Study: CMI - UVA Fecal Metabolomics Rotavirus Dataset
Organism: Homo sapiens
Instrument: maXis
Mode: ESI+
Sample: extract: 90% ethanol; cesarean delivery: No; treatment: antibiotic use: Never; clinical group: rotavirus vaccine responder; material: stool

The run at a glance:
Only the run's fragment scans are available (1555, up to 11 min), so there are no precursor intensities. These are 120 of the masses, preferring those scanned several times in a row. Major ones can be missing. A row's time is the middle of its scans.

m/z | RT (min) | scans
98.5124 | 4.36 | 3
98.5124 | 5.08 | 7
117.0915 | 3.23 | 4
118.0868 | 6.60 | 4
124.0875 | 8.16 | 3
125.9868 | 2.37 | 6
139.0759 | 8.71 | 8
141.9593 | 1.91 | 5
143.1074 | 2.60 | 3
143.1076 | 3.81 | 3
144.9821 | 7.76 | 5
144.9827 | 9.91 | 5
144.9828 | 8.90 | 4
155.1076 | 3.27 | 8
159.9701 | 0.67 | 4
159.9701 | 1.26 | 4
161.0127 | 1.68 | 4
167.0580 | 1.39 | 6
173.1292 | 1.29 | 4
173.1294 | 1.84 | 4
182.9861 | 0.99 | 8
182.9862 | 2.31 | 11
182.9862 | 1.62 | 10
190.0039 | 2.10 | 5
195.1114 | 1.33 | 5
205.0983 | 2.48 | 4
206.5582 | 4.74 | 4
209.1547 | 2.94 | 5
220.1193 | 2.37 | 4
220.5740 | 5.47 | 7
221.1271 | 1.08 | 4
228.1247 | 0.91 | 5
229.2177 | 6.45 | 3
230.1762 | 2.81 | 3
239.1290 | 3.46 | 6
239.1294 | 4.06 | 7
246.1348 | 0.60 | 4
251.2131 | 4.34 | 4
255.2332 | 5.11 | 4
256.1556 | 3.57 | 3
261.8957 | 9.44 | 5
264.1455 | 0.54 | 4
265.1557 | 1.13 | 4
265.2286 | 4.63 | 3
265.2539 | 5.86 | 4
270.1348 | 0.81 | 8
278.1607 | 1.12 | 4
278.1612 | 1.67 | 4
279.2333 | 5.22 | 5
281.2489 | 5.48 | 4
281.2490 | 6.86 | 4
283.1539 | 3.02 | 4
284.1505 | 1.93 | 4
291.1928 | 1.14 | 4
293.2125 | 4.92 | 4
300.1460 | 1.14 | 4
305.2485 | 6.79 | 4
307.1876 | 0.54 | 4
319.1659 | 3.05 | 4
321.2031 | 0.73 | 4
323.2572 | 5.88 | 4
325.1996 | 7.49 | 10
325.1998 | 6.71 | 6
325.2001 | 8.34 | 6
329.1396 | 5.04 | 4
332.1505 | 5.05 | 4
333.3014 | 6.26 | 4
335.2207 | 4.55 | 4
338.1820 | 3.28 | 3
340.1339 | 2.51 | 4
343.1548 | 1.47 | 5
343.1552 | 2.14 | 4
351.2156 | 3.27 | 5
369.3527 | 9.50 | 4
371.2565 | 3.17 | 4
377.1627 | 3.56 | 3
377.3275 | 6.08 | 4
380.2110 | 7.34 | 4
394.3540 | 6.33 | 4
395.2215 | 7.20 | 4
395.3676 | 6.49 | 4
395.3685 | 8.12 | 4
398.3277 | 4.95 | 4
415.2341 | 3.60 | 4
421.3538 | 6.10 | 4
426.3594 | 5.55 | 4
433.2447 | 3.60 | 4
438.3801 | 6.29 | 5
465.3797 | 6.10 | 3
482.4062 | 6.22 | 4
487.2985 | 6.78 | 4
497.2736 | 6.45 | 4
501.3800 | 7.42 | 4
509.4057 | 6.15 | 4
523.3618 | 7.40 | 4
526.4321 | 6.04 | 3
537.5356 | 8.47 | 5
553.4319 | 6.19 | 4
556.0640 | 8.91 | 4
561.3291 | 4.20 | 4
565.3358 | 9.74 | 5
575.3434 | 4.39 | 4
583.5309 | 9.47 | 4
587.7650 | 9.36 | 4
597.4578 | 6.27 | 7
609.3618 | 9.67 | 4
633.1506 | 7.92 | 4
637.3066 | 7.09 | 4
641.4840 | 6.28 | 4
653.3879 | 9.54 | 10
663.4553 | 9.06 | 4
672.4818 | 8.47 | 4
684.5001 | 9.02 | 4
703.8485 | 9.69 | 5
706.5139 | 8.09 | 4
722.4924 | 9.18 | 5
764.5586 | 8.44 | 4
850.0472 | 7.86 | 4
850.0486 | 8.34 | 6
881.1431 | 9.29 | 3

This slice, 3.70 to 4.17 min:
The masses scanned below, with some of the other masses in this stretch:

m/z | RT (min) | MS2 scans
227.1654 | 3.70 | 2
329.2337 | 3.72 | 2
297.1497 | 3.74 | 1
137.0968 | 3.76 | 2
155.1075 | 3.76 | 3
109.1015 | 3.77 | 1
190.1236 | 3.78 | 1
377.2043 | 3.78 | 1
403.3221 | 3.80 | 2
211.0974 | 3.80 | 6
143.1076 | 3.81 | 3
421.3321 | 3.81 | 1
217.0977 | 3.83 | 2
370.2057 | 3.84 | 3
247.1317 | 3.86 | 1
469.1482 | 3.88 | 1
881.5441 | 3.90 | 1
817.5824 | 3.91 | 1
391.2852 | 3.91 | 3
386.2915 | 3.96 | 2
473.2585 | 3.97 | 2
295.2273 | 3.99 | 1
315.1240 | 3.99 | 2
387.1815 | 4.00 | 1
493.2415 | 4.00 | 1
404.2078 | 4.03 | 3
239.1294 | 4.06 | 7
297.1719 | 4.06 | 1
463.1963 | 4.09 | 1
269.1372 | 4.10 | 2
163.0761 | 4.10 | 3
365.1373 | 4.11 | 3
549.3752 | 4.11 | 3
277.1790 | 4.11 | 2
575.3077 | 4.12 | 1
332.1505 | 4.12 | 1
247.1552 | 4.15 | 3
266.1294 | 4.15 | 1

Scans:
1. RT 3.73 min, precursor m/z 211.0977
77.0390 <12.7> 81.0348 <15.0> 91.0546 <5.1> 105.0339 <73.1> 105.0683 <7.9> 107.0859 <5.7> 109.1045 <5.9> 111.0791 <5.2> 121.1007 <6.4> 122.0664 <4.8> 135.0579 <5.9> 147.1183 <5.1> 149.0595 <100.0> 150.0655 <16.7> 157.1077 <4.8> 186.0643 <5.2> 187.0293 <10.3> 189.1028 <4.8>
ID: Ion C11H15O4+, likely [M+H]+ of C11H14O4; structure open. Estimated probability 0.89. Class: Benzene and substituted derivatives.
Candidates for C11H14O4 [M+H]+, with the chance of each: 2-(2-Hydroxyethoxy)ethyl benzoate, O=C(OCCOCCO)c1ccccc1: 0.38; 2-(methoxymethoxy)ethyl benzoate, COCOCCOC(=O)c1ccccc1: 0.22; other: 0.40
Peaks: m/z 77.0390 C6H5+; m/z 81.0348 C5H5O+; m/z 91.0546 C7H7+; m/z 105.0339 C7H5O+; m/z 107.0859 C8H11+; m/z 121.1007 C9H13+; m/z 149.0595 C9H9O2+

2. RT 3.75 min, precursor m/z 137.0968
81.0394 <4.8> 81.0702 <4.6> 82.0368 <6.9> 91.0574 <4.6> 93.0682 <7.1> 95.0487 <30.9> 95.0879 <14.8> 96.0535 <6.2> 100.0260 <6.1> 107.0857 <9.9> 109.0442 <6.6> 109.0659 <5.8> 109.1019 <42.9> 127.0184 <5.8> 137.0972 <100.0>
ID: The ion is C9H13O+. A better scan would help confirm this. Estimated probability 0.97.
Peaks: m/z 81.0702 C6H9+; m/z 95.0487 C6H7O+; m/z 107.0857 C8H11+; m/z 109.0659 C7H9O+; m/z 109.1019 C8H13+; m/z 137.0972 C9H13O+ precursor

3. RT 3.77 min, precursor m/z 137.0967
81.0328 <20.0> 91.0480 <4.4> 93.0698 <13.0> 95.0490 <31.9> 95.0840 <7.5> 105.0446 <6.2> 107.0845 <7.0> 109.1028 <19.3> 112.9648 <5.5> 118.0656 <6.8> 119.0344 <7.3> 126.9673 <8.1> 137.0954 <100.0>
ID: The ion is C9H13O+. A better scan would help confirm this.

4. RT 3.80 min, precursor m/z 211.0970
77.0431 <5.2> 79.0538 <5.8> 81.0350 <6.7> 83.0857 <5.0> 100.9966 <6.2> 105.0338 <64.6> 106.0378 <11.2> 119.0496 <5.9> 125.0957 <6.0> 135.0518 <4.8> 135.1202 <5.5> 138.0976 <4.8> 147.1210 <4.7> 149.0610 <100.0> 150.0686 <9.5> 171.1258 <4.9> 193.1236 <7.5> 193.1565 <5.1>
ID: Ion C11H15O4+, likely [M+H]+ of C11H14O4; structure open. A better scan would help confirm this. Estimated probability 0.76.
Candidates for C11H14O4 [M+H]+, with the chance of each: 2-(2-Hydroxyethoxy)ethyl benzoate, O=C(OCCOCCO)c1ccccc1: 0.19; other: 0.81
Peaks: m/z 79.0538 C6H7+; m/z 83.0857 C6H11+; m/z 105.0338 C7H5O+; m/z 119.0496 C8H7O+; m/z 125.0957 C8H13O+; m/z 149.0610 C9H9O2+

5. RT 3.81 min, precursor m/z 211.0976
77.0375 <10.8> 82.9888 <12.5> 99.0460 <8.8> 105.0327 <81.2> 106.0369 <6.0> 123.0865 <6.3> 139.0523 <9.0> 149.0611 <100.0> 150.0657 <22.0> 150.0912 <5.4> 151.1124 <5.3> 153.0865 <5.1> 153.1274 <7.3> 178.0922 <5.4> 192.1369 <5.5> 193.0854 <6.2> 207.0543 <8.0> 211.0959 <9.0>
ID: Ion C11H15O4+, likely [M+H]+ of C11H14O4; structure open.

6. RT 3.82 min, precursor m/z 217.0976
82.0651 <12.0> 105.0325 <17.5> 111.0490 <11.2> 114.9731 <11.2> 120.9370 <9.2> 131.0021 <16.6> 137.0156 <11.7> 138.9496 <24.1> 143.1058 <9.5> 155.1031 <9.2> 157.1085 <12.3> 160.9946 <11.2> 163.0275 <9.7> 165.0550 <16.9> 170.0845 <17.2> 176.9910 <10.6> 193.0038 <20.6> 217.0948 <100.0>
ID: By mass alone: 157.1085 C6H13N4O+, 82.0651 C5H8N+. Formula: undetermined. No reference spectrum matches.

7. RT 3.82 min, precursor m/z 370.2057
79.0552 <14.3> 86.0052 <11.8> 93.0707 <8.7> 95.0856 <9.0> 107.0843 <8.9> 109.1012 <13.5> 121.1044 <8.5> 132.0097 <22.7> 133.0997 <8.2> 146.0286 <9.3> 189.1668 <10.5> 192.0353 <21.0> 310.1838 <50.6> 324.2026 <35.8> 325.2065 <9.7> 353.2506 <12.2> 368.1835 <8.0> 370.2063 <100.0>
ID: Tentative composition C19H32NO4S+. A better scan would help confirm this.

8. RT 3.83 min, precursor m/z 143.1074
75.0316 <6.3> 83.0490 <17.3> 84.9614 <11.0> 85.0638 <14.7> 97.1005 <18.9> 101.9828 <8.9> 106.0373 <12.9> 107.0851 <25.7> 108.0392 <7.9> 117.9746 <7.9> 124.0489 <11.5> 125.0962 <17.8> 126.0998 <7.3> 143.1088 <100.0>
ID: Mass differences fit H2O to 125.0962, 2 H2O to 107.0851. By mass alone: 125.0962 C8H13O+. Formula: undetermined. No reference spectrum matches.

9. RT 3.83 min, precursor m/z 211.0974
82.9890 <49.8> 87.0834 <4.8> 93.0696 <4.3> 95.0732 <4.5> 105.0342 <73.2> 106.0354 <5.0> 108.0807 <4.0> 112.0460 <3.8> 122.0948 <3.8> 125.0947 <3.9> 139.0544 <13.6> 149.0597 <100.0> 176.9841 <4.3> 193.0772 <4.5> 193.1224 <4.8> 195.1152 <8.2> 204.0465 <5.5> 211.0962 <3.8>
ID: Ion C11H15O4+, likely [M+H]+ of C11H14O4; structure open. Estimated probability 0.83. Class: Benzene and substituted derivatives.
Candidates for C11H14O4 [M+H]+, with the chance of each: 2-(2-Hydroxyethoxy)ethyl benzoate, O=C(OCCOCCO)c1ccccc1: 0.39; 2-(methoxymethoxy)ethyl benzoate, COCOCCOC(=O)c1ccccc1: 0.05; other: 0.56
Peaks: m/z 93.0696 C7H9+; m/z 105.0342 C7H5O+; m/z 139.0544 C11H7+; m/z 149.0597 C9H9O2+; m/z 211.0962 C11H15O4+ precursor

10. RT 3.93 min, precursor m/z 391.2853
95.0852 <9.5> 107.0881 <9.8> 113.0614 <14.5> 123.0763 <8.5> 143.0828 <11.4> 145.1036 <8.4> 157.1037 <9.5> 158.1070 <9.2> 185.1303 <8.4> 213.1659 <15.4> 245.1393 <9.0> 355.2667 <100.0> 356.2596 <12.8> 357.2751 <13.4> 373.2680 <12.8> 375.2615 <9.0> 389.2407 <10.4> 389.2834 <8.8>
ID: Tentative composition C24H39O4+.

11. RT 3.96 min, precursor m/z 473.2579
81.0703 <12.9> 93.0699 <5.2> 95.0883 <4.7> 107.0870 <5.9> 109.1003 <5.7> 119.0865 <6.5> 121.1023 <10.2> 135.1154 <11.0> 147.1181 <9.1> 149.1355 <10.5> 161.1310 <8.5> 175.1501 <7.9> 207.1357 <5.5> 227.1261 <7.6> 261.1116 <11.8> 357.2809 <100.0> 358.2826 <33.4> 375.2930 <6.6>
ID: Tentative composition C24H41O7S+. A better scan would help confirm this.

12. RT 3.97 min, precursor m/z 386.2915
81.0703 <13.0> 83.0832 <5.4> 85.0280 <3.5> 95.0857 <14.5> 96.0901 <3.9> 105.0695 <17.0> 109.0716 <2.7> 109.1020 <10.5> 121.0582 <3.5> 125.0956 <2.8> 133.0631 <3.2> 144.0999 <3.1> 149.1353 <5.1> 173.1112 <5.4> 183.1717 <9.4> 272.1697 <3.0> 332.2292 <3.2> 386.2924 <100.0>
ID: Tentative composition C21H40NO5+.

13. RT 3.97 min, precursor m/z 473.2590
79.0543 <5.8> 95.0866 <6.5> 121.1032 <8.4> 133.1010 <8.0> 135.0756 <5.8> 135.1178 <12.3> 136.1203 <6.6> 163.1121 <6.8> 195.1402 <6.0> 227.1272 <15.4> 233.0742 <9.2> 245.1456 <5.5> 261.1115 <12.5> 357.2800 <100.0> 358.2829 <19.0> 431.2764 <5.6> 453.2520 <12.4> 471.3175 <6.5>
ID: The ion is C24H41O7S+. A better scan would help confirm this.

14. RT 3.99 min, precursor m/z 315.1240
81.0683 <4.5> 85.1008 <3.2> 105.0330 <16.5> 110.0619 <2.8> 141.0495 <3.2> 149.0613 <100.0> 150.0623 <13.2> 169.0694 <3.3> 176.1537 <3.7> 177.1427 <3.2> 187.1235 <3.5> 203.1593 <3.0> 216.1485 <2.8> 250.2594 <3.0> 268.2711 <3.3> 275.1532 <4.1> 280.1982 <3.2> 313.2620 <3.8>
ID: [M+H]+ of C18H18O5; a weak lead is Diethylene glycol dibenzoate, O=C(OCCOCCOC(=O)c1ccccc1)c1ccccc1 or something close to it. A better scan would help confirm this. Estimated probability 0.69.
Candidates for C18H18O5 [M+H]+, with the chance of each: Diethylene glycol dibenzoate, O=C(OCCOCCOC(=O)c1ccccc1)c1ccccc1: 0.46; other: 0.54
Peaks: m/z 105.0330 C7H5O+; m/z 149.0613 C9H9O2+

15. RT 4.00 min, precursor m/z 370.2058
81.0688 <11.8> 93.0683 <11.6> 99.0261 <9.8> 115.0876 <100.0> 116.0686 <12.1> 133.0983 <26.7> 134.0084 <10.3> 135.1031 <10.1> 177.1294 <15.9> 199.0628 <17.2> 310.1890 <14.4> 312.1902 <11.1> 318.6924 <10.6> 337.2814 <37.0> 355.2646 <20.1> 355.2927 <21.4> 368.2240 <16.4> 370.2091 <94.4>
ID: By mass alone: 133.0983 C5H13N2O2+, 115.0876 C5H11N2O+. Formula: undetermined. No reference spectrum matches.

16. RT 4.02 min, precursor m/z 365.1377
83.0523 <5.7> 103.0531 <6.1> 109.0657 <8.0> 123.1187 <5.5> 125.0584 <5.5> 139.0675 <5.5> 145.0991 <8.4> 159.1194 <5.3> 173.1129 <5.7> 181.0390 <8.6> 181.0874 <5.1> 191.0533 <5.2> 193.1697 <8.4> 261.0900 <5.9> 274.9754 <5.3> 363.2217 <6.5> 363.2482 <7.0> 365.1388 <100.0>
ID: Tentative composition C20H22NaO5+. A better scan would help confirm this.

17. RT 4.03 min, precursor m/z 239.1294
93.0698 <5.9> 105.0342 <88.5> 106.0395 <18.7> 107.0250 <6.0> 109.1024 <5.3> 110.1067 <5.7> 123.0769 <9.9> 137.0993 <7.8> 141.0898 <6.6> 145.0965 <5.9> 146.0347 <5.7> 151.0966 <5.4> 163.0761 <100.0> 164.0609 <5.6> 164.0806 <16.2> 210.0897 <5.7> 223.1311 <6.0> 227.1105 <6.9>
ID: Ion C13H19O4+, likely [M+H]+ of C13H18O4; structure open. Estimated probability 0.80. Class: Benzene and substituted derivatives.
Candidates for C13H18O4 [M+H]+, with the chance of each: 1-(2-hydroxypropoxy)propan-2-yl benzoate, CC(O)COCC(C)OC(=O)c1ccccc1: 0.10; other: 0.90
Peaks: m/z 93.0698 C7H9+; m/z 105.0342 C7H5O+; m/z 109.1024 C8H13+; m/z 151.0966 C6H15O4+; m/z 163.0761 C10H11O2+

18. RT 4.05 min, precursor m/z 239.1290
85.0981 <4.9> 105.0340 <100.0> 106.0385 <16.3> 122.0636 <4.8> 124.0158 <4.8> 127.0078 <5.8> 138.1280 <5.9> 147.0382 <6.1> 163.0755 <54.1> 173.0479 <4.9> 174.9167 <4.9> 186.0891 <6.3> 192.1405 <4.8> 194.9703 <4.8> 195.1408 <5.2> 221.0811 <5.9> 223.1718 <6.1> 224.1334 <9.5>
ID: Ion C13H19O4+, likely [M+H]+ of C13H18O4; structure open. Estimated probability 0.93. Class: Benzene and substituted derivatives. A better scan would help confirm this.
Candidates for C13H18O4 [M+H]+, with the chance of each: 1-(2-hydroxypropoxy)propan-2-yl benzoate, CC(O)COCC(C)OC(=O)c1ccccc1: 0.17; 1-(1-hydroxypropan-2-yloxy)propan-2-yl benzoate, CC(CO)OCC(C)OC(=O)c1ccccc1: 0.08; 2-(2-hydroxypropoxy)propyl benzoate, CC(O)COC(C)COC(=O)c1ccccc1: 0.08; 3-(3-hydroxypropoxy)propyl benzoate, O=C(OCCCOCCCO)c1ccccc1: 0.05; 2-(1-hydroxypropan-2-yloxy)propyl benzoate, CC(CO)OC(C)COC(=O)c1ccccc1: 0.04; other: 0.58
Peaks: m/z 105.0340 C7H5O+; m/z 163.0755 C10H11O2+

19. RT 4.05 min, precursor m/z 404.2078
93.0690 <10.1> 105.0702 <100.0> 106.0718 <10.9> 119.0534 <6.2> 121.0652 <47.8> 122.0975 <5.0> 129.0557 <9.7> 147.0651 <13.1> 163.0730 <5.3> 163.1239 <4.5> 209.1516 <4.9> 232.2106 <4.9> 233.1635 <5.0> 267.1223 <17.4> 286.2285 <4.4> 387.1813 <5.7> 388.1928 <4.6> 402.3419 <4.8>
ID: Ion C22H30NO6+, likely [M+NH4]+ of C22H26O6; structure open. Estimated probability 0.87.
Candidates for C22H26O6 [M+NH4]+, with the chance of each: Cc1ccc(C2OC3COC(c4ccc(C)cc4)OC3C(C(O)CO)O2)cc1: 0.33; Cc1ccccc1C1OC2COC(c3ccccc3C)OC2C(C(O)CO)O1: 0.08; Cc1ccc(C2OCC(C(O)C(O)C3COC(c4ccc(C)cc4)O3)O2)cc1: 0.08; Cc1ccc(C2OCC(C3OC(c4ccc(C)cc4)OC3C(O)CO)O2)cc1: 0.05; other: 0.46
Peaks: m/z 105.0702 C8H9+; m/z 121.0652 C8H9O+; m/z 129.0557 C6H9O3+; m/z 147.0651 C6H11O4+; m/z 387.1813 C22H27O6+

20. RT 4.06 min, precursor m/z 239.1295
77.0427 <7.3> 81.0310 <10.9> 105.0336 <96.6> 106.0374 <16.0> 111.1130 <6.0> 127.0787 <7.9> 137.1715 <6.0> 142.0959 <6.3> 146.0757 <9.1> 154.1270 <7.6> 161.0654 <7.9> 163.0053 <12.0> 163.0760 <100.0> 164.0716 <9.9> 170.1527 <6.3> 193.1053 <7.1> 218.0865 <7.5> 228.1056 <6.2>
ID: Ion C13H19O4+, likely [M+H]+ of C13H18O4; structure open. Estimated probability 0.71. Class: Benzene and substituted derivatives.
Candidates for C13H18O4 [M+H]+, with the chance of each: 1-(2-hydroxypropoxy)propan-2-yl benzoate, CC(O)COCC(C)OC(=O)c1ccccc1: 0.10; other: 0.90
Peaks: m/z 105.0336 C7H5O+; m/z 163.0760 C10H11O2+

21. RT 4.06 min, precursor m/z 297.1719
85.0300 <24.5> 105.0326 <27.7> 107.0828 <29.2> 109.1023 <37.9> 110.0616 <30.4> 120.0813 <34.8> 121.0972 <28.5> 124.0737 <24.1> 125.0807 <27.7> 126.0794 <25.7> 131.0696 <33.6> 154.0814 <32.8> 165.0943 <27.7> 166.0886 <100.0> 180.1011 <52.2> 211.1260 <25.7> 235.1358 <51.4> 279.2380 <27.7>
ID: By mass alone: 120.0813 C8H10N+. Often a marker: 120.0813 (phenylalanine immonium); isomers are possible. Formula: undetermined. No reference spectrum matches.

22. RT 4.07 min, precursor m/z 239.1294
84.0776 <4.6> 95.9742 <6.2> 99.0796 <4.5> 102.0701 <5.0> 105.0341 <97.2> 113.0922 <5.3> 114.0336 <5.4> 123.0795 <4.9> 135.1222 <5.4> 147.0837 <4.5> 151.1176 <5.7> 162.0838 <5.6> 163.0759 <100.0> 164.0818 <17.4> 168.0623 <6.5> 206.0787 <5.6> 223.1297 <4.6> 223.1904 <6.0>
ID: Ion C13H19O4+, likely [M+H]+ of C13H18O4; structure open. Estimated probability 0.92. Class: Benzene and substituted derivatives. A better scan would help confirm this.
Candidates for C13H18O4 [M+H]+, with the chance of each: 1-(2-hydroxypropoxy)propan-2-yl benzoate, CC(O)COCC(C)OC(=O)c1ccccc1: 0.17; 1-(1-hydroxypropan-2-yloxy)propan-2-yl benzoate, CC(CO)OCC(C)OC(=O)c1ccccc1: 0.08; 2-(2-hydroxypropoxy)propyl benzoate, CC(O)COC(C)COC(=O)c1ccccc1: 0.08; 3-(3-hydroxypropoxy)propyl benzoate, O=C(OCCCOCCCO)c1ccccc1: 0.05; 2-(1-hydroxypropan-2-yloxy)propyl benzoate, CC(CO)OC(C)COC(=O)c1ccccc1: 0.04; other: 0.58
Peaks: m/z 105.0341 C7H5O+; m/z 163.0759 C10H11O2+

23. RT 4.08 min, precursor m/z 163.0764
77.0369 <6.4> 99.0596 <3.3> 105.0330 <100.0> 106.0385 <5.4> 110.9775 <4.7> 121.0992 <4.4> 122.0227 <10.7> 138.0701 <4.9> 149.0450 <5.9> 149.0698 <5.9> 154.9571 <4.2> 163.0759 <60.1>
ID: The ion is C10H11O2+. A better scan would help confirm this. Estimated probability 0.96.
Candidates, with the chance of each: Allyl benzoate, C=CCOC(=O)c1ccccc1 as [M+H]+: 0.34; Benzoylacetone, CC(=O)CC(=O)c1ccccc1 as [M+H]+: 0.10; 3-hydroxypropyl benzoate, O=C(OCCCO)c1ccccc1 as [M+H-H2O]+: 0.05; other: 0.51
Peaks: m/z 105.0330 C7H5O+; m/z 163.0759 C10H11O2+ precursor

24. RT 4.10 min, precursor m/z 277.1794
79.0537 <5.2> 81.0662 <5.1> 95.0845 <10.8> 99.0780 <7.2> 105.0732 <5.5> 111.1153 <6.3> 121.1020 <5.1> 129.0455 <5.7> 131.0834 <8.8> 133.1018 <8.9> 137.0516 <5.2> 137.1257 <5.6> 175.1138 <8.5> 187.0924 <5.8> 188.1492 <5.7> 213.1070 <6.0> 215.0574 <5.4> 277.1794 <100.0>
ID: Tentative composition C15H26NaO3+. A better scan would help confirm this.

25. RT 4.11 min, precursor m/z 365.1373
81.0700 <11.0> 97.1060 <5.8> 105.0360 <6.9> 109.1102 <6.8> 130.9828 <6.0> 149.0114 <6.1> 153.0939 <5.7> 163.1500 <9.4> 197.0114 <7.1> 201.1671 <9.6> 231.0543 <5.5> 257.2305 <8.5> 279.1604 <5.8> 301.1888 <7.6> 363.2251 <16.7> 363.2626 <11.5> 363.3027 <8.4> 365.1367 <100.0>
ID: Tentative composition C20H22NaO5+.

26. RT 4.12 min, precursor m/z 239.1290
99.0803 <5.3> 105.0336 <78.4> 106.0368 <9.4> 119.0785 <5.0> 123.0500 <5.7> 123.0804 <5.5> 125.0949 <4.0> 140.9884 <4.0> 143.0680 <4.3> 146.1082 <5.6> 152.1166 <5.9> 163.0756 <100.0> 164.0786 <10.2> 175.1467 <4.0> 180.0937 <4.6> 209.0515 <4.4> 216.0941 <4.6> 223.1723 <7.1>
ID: Ion C13H19O4+, likely [M+H]+ of C13H18O4; structure open. Estimated probability 0.93. Class: Benzene and substituted derivatives. A better scan would help confirm this.
Peaks: m/z 99.0803 C6H11O+; m/z 105.0336 C7H5O+; m/z 123.0804 C8H11O+; m/z 163.0756 C10H11O2+

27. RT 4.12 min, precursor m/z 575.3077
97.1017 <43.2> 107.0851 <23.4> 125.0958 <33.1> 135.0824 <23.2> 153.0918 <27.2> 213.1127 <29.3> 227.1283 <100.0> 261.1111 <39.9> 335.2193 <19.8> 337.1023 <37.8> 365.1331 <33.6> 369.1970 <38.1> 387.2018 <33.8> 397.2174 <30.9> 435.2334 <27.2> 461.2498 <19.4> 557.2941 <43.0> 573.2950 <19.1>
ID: Tentative composition C28H47O12+. A better scan would help confirm this.

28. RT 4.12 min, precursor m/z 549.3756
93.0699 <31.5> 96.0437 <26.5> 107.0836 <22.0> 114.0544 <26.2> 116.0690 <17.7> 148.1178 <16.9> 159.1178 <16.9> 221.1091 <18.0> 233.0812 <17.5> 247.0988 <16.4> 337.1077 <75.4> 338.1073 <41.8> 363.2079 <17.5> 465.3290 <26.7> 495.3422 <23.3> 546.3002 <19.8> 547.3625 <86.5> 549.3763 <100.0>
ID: Mass differences fit 3 H2O to 495.3422. By mass alone: 159.1178 C12H15+, 93.0699 C7H9+. Formula: undetermined. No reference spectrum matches.

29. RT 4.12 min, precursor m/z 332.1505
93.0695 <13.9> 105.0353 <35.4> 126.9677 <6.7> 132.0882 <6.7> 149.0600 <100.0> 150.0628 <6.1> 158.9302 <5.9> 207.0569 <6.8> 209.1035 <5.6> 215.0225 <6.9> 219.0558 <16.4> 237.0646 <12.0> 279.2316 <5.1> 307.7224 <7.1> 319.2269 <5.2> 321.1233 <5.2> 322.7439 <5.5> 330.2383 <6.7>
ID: The ion is C18H22NO5+. Estimated probability 0.95.
Candidates for C18H18O5 [M+NH4]+, with the chance of each: Diethylene glycol dibenzoate, O=C(OCCOCCOC(=O)c1ccccc1)c1ccccc1: 0.20; other: 0.80
Peaks: m/z 93.0695 C7H9+; m/z 149.0600 C9H9O2+; m/z 237.0646 C11H11NO5+•

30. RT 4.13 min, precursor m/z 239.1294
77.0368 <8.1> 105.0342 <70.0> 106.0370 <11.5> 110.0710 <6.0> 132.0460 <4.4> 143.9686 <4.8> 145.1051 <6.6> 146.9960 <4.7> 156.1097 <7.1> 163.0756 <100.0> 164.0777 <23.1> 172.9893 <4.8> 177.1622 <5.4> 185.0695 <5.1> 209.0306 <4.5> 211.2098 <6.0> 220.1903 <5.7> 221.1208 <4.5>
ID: Ion C13H19O4+, likely [M+H]+ of C13H18O4; structure open. Estimated probability 0.89. Class: Benzene and substituted derivatives. A better scan would help confirm this.
Candidates for C13H18O4 [M+H]+, with the chance of each: 1-(2-hydroxypropoxy)propan-2-yl benzoate, CC(O)COCC(C)OC(=O)c1ccccc1: 0.16; 1-(1-hydroxypropan-2-yloxy)propan-2-yl benzoate, CC(CO)OCC(C)OC(=O)c1ccccc1: 0.07; 2-(2-hydroxypropoxy)propyl benzoate, CC(O)COC(C)COC(=O)c1ccccc1: 0.07; 3-(3-hydroxypropoxy)propyl benzoate, O=C(OCCCOCCCO)c1ccccc1: 0.05; 2-(1-hydroxypropan-2-yloxy)propyl benzoate, CC(CO)OC(C)COC(=O)c1ccccc1: 0.04; other: 0.61
Peaks: m/z 105.0342 C7H5O+; m/z 163.0756 C10H11O2+

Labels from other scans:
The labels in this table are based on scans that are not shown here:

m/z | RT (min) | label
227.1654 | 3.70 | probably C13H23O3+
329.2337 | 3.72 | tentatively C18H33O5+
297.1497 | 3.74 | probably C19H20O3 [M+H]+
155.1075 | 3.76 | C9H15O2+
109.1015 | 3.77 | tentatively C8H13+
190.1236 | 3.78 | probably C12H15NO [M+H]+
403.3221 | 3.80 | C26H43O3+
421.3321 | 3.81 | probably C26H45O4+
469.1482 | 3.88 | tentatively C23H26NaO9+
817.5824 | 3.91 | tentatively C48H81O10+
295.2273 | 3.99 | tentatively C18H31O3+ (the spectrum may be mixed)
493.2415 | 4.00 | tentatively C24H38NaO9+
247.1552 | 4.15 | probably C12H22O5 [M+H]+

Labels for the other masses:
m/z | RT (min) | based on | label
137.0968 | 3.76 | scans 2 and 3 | probably C9H13O+
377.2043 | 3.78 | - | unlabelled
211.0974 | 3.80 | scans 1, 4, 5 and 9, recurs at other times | probably C11H14O4 [M+H]+ (perhaps background, or a peak's tail)
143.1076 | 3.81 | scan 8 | unlabelled
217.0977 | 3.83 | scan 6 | unlabelled
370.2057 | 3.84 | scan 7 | tentatively C19H32NO4S+
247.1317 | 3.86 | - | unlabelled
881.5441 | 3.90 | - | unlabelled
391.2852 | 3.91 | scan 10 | tentatively C24H39O4+
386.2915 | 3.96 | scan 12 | tentatively C21H40NO5+
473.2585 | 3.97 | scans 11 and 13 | tentatively C24H41O7S+
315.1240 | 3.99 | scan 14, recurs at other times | tentatively Diethylene glycol dibenzoate or an isomer, C18H18O5 [M+H]+, usually a lab contaminant (perhaps background, or a peak's tail)
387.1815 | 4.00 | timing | probably [M+H]+ of the molecule that gives 404.2078 (C22H26O6)
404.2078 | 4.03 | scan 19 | probably C22H26O6 [M+NH4]+
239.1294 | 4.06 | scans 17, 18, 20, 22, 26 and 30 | probably C13H18O4 [M+H]+
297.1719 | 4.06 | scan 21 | unlabelled
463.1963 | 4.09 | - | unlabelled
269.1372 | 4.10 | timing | probably [M+Na]+ of the molecule that gives 247.1552 (C12H22O5)
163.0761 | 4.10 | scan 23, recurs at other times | probably C10H11O2+ (perhaps background, or a peak's tail)
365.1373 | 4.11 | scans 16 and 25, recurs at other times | tentatively C20H22NaO5+ (perhaps background, or a peak's tail)
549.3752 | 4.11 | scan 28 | unlabelled
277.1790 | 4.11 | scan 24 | tentatively C15H26NaO3+
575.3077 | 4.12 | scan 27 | tentatively C28H47O12+
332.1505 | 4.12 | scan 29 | C18H22NO5+
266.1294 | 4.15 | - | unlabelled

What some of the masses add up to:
- At 4.03 min, 2 masses probably come from one molecule, C22H26O6: 404.2078 [M+NH4]+ and 387.1815 [M+H]+.
- At 4.15 min, 2 masses probably come from one molecule, C12H22O5: 247.1552 [M+H]+ and 269.1372 [M+Na]+.